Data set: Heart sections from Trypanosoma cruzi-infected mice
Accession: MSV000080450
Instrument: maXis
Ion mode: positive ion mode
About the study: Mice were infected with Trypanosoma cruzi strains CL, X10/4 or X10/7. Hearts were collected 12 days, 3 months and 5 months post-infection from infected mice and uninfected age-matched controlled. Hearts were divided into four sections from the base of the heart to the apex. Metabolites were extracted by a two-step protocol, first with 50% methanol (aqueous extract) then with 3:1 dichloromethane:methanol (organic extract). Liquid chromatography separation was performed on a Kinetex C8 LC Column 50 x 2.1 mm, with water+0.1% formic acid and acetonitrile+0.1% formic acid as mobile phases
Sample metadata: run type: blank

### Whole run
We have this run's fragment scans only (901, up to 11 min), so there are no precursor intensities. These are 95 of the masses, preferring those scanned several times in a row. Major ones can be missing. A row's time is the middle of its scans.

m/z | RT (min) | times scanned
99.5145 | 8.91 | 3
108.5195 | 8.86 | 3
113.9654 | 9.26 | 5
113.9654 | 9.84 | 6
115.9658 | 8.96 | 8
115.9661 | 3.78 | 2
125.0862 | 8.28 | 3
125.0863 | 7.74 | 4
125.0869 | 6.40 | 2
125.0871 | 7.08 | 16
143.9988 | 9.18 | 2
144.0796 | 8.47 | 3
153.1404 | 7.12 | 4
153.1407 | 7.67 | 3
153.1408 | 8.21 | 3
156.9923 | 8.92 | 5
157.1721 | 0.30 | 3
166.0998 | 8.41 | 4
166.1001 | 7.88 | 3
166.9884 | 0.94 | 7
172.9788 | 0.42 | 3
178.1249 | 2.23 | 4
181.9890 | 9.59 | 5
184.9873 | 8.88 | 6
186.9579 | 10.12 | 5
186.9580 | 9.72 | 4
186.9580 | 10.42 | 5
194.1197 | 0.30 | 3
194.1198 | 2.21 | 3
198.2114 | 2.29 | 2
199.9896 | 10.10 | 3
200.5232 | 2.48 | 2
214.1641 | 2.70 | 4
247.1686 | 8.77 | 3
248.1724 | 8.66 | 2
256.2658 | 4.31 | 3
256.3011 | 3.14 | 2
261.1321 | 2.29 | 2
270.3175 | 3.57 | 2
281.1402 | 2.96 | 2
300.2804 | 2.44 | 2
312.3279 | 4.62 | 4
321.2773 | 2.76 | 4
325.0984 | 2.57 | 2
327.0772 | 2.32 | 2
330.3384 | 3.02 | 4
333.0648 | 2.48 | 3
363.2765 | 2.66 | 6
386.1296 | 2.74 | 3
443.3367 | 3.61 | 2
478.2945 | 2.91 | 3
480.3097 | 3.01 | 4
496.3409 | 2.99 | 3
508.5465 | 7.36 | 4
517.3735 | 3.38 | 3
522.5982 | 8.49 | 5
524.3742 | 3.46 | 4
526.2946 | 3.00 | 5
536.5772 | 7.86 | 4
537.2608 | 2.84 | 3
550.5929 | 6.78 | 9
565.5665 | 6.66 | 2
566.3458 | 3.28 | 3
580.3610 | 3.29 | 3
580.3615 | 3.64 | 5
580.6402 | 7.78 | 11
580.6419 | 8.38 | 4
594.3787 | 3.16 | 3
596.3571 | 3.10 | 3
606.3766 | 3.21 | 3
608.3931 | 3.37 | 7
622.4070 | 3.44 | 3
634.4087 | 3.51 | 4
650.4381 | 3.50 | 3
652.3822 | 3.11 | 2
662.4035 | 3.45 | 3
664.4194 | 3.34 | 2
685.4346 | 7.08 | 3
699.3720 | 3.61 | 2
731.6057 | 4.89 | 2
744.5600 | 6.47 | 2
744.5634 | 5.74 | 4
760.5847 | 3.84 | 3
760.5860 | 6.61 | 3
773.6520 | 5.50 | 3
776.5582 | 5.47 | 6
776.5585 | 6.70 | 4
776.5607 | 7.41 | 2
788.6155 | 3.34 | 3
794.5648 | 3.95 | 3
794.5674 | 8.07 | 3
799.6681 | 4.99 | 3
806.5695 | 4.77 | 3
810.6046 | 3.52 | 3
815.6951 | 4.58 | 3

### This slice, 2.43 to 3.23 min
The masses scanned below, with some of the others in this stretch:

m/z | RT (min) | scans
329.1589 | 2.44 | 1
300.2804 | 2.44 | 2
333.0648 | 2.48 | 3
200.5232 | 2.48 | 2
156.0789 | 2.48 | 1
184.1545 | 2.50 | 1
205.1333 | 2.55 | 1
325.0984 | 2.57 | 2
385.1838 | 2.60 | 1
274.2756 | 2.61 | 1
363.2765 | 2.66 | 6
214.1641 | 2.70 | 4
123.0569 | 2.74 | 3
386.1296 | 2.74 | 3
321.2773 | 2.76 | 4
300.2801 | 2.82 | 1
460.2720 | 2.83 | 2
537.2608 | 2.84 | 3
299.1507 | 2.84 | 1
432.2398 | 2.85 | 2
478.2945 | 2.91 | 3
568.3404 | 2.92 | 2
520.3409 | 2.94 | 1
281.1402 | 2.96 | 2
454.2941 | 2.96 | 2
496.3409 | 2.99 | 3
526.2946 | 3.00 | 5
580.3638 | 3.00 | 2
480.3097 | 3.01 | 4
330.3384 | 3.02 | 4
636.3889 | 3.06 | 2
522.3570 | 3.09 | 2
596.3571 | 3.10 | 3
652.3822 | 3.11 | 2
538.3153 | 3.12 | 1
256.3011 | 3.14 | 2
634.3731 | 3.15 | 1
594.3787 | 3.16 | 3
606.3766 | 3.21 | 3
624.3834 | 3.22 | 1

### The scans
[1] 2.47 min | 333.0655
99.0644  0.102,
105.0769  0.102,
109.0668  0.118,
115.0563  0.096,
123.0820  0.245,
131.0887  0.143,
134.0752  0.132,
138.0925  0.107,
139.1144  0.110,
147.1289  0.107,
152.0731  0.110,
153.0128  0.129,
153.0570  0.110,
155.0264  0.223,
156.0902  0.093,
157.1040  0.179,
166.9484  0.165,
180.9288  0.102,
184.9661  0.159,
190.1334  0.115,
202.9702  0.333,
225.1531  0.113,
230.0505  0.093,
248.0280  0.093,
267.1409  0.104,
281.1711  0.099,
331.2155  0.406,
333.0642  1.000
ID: The ion is C12H14N4NaO4S+. This ion alone may not settle the call.

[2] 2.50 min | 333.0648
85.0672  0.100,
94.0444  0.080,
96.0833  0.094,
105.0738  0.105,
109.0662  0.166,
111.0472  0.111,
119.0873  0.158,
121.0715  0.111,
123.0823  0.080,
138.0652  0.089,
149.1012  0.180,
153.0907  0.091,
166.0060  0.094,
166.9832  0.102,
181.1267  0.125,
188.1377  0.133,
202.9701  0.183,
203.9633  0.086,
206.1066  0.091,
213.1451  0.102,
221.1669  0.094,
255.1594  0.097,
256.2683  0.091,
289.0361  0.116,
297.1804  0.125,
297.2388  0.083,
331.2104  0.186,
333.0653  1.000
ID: The ion is C12H14N4NaO4S+. This ion alone may not settle the call.

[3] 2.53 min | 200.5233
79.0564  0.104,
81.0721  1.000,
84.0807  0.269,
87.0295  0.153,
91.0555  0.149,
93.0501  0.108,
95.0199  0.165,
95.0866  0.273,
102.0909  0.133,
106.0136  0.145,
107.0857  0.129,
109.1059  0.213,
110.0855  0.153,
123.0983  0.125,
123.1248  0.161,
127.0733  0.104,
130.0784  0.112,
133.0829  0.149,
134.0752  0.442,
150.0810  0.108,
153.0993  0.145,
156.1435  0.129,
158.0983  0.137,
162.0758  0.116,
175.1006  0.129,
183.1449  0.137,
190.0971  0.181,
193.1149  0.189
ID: No formula scored well. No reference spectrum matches.

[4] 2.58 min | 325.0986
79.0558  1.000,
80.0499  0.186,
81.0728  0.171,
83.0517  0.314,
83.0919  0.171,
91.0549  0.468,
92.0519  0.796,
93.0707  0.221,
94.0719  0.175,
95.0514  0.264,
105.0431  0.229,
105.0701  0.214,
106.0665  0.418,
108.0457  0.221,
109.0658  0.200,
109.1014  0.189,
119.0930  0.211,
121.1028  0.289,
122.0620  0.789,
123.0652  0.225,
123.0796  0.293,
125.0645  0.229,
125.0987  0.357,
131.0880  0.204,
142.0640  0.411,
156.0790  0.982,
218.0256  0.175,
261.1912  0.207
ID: Ion C13H17N4O4S+, likely [M+H]+ of C13H16N4O4S; structure open. A better scan would help confirm this. (p = 0.81).
Chance of each structure for C13H16N4O4S [M+H]+:
CCOc1c(NS(=O)(=O)c2ccc(N)cc2)ncnc1OC 0.08
CCOc1ncnc(NS(=O)(=O)c2ccc(N)cc2)c1OC 0.05
not listed 0.87
Peak assignments:
80.0499: C5H6N+
91.0549: C7H7+
92.0519: C3H10NS+
93.0707: C7H9+
105.0701: C8H9+
106.0665: C7H8N+
108.0457: C6H6NO+
109.0658: C7H9O+
109.1014: C8H13+
142.0640: C10H8N+

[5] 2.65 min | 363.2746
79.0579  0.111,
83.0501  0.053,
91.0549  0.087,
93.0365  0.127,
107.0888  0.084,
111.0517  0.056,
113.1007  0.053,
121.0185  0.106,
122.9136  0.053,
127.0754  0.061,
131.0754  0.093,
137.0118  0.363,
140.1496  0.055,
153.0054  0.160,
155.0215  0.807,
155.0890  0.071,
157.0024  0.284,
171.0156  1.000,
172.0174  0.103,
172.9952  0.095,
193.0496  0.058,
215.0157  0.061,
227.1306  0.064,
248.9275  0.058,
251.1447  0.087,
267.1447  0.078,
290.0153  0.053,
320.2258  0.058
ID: Low-mass fragments fit 91.0549 C7H7+, 83.0501 C5H7O+. No formula scored well. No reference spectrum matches.

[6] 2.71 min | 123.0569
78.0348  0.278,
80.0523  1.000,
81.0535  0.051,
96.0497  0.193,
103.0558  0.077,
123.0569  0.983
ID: Mass differences fit HNCO to 80.0523, CH3NO to 78.0348. Low-mass fragments fit 78.0348 C5H4N+. No formula scored well. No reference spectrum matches.

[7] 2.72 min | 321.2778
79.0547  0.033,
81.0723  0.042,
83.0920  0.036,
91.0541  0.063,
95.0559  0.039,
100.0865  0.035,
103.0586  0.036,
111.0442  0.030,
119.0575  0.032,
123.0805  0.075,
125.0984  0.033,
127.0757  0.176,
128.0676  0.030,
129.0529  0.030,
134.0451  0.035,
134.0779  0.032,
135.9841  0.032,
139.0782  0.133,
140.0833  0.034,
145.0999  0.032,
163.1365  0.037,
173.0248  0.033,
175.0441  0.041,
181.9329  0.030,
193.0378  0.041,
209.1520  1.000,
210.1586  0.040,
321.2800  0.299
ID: Best ion formula, uncertain: C21H37O2+. A better scan would help confirm this. (p = 0.82).
Chance of each structure for C21H36O2 [M+H]+:
pregnanediol, CC(O)C1CCC2C3CCC4CC(O)CCC4(C)C3CCC12C 0.16
not listed 0.84
Peak assignments:
91.0541: C7H7+
123.0805: C8H11O+
127.0757: C7H11O2+
209.1520: C13H21O2+
321.2800: C21H37O2+ (precursor)

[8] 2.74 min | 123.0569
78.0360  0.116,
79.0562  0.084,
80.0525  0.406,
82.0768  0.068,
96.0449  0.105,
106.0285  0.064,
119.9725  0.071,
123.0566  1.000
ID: Mass differences fit HCN to 96.0449, CH3NO to 78.0360. No formula scored well. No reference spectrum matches.

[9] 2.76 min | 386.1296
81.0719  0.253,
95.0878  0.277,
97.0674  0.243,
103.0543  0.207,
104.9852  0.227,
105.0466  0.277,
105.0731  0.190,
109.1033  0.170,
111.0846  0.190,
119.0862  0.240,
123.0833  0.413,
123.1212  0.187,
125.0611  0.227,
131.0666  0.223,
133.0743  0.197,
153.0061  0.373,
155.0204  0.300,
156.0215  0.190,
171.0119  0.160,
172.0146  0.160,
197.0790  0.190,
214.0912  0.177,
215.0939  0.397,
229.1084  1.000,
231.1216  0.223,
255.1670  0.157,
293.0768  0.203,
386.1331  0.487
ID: Best ion formula, uncertain: C18H20N5O3S+. A better scan would help confirm this.

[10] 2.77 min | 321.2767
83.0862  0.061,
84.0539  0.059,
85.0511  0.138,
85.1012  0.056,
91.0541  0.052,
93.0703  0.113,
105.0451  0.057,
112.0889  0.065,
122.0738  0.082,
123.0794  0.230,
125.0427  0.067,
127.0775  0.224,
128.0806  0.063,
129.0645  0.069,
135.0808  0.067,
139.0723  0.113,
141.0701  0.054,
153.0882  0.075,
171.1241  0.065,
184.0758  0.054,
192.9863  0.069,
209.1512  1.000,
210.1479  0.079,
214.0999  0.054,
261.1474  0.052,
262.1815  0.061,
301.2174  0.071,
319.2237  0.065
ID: Best ion formula, uncertain: C21H37O2+. A better scan would help confirm this. Much of the strong signal is not assigned to this ion.

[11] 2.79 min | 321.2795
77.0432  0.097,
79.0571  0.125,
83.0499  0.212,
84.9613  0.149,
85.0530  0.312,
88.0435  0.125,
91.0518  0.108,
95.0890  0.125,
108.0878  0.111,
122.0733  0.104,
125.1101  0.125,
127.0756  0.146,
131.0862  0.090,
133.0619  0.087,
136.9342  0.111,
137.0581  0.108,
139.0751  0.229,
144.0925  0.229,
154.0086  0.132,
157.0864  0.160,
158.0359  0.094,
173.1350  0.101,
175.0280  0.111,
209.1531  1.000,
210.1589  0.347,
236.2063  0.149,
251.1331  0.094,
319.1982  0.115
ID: Best ion formula, uncertain: C21H37O2+. Much of the strong signal is not assigned to this ion.

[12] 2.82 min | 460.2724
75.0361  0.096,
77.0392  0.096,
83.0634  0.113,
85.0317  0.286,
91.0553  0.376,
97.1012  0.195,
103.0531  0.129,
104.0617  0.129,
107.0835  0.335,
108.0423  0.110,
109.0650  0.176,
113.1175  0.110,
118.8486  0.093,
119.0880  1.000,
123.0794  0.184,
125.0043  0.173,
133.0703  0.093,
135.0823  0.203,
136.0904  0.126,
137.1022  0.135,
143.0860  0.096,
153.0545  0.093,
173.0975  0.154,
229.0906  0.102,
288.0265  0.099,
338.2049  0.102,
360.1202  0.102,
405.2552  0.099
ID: Best ion formula, uncertain: C26H38NO6+. A better scan would help confirm this. Much of the strong signal is not assigned to this ion.

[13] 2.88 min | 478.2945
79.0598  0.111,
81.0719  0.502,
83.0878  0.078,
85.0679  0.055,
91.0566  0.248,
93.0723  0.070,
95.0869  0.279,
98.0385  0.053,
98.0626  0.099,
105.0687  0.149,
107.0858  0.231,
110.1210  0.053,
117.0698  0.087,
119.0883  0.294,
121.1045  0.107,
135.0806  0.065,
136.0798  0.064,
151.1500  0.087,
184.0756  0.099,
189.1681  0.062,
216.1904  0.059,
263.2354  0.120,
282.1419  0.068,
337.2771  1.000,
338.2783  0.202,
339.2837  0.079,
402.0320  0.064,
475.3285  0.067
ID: Best ion formula, uncertain: C23H45NO7P+. (p = 0.79). Class: Glycerophospholipids.
Peak assignments:
95.0869: C7H11+
105.0687: C8H9+
107.0858: C8H11+
117.0698: C9H9+
135.0806: C9H11O+
184.0756: C12H10NO+
263.2354: C18H31O+

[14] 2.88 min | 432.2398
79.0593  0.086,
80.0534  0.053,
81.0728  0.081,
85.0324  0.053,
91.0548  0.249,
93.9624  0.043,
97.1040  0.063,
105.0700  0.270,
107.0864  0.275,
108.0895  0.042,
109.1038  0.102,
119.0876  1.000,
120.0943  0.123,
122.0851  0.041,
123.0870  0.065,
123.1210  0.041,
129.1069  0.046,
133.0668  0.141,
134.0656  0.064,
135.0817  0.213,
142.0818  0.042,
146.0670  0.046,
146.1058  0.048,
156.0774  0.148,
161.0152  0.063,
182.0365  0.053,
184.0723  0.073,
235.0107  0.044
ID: Best ion formula, uncertain: C24H34NO6+. (p = 0.61).
Peak assignments:
91.0548: C7H7+
105.0700: C8H9+
107.0864: C8H11+
135.0817: C9H11O+

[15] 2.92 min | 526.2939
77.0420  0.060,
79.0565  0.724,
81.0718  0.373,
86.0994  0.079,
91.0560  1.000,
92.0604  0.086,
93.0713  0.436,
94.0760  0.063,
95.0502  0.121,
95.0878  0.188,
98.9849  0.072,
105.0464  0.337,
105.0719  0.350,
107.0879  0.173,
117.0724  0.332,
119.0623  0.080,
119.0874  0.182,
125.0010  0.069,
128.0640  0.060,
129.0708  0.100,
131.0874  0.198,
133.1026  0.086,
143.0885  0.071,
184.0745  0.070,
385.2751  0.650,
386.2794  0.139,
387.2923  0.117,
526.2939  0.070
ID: Best ion formula, uncertain: C27H45NO7P+. A better scan would help confirm this.

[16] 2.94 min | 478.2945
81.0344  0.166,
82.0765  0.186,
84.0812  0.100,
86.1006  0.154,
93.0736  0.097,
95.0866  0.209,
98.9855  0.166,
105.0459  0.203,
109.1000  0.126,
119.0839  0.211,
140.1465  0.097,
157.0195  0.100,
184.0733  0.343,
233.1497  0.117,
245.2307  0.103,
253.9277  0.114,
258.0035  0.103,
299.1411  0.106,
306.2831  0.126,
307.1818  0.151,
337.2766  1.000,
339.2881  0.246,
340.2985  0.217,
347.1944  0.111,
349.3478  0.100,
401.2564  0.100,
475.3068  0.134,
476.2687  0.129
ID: Best ion formula, uncertain: C23H45NO7P+. (p = 0.59). Class: Glycerophospholipids.
Peak assignments:
81.0344: C5H5O+
84.0812: C5H10N+
95.0866: C7H11+
98.9855: H4O4P+
109.1000: C8H13+
184.0733: C5H15NO4P+
337.2766: C21H37O3+
339.2881: C21H39O3+

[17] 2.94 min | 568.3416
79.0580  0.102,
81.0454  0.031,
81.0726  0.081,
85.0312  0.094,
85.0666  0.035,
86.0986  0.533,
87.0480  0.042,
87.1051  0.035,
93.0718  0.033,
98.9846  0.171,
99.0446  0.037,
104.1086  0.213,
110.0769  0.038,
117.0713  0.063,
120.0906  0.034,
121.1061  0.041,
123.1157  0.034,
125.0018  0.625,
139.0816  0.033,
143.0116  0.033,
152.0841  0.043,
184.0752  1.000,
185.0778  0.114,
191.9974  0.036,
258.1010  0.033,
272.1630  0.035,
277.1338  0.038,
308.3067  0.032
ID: Tentatively the lipid LPC 22:6 (C30H50NO7P, [M+H]+). (p = 0.53).
Peak assignments:
98.9846: H4O4P+
117.0713: C9H9+
184.0752: C12H10NO+

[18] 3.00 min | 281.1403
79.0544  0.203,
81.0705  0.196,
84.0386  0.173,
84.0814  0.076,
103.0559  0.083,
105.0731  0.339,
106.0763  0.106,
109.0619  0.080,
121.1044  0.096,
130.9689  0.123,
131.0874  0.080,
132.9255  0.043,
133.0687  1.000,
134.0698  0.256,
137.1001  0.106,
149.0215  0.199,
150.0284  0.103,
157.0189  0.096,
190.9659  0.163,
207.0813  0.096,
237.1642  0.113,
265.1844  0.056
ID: Best ion formula, uncertain: C15H21O5+. A better scan would help confirm this. Much of the strong signal is not assigned to this ion.

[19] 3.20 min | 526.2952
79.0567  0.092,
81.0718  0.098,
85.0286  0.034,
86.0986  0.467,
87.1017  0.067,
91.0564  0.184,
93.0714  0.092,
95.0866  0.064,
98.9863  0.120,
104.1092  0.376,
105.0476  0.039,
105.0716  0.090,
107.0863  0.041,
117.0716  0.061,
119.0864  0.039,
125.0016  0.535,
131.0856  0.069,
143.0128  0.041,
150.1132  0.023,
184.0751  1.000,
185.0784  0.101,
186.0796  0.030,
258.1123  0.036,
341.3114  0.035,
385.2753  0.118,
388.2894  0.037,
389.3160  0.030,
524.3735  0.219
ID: Best ion formula, uncertain: C27H45NO7P+. (p = 0.52).
Peak assignments:
95.0866: C7H11+
107.0863: C8H11+
131.0856: C10H11+
385.2753: C25H37O3+

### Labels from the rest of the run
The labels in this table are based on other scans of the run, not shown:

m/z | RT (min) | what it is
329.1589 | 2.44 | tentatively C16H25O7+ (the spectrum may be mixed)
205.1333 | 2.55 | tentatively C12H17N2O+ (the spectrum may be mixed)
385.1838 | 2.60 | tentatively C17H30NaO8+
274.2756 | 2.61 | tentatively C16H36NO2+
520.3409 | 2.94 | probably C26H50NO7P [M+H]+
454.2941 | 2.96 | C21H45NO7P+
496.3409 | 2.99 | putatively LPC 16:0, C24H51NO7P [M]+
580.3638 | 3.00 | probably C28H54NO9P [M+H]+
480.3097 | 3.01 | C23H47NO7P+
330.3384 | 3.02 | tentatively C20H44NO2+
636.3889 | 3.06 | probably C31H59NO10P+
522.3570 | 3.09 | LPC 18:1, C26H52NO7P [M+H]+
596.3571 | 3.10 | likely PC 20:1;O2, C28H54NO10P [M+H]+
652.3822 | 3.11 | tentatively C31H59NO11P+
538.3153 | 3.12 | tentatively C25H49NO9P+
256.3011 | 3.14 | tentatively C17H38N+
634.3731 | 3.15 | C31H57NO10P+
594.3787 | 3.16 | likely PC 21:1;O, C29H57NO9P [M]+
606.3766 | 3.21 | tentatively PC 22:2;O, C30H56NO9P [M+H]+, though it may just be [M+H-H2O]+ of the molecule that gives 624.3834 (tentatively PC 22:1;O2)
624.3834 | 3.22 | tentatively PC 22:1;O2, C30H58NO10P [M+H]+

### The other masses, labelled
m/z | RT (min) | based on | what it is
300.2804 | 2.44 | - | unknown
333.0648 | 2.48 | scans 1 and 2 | probably C12H14N4NaO4S+
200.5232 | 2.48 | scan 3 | unknown
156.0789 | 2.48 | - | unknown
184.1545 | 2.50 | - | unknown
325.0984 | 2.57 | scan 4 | probably C13H16N4O4S [M+H]+
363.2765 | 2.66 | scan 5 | unknown
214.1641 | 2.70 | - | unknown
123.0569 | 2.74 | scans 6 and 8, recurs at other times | unknown (perhaps background, or a peak's tail)
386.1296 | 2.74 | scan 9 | tentatively C18H20N5O3S+
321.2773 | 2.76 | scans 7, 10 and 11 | tentatively C21H37O2+
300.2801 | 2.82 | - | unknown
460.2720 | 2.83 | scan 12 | tentatively C26H38NO6+ (the spectrum may be mixed)
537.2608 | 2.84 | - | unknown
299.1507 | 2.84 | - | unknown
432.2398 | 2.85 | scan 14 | tentatively C24H34NO6+
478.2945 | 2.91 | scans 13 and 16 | tentatively C23H45NO7P+
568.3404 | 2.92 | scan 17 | tentatively LPC 22:6, C30H50NO7P [M+H]+
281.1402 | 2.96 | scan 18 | tentatively C15H21O5+ (the spectrum may be mixed)
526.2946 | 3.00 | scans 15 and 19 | tentatively C27H45NO7P+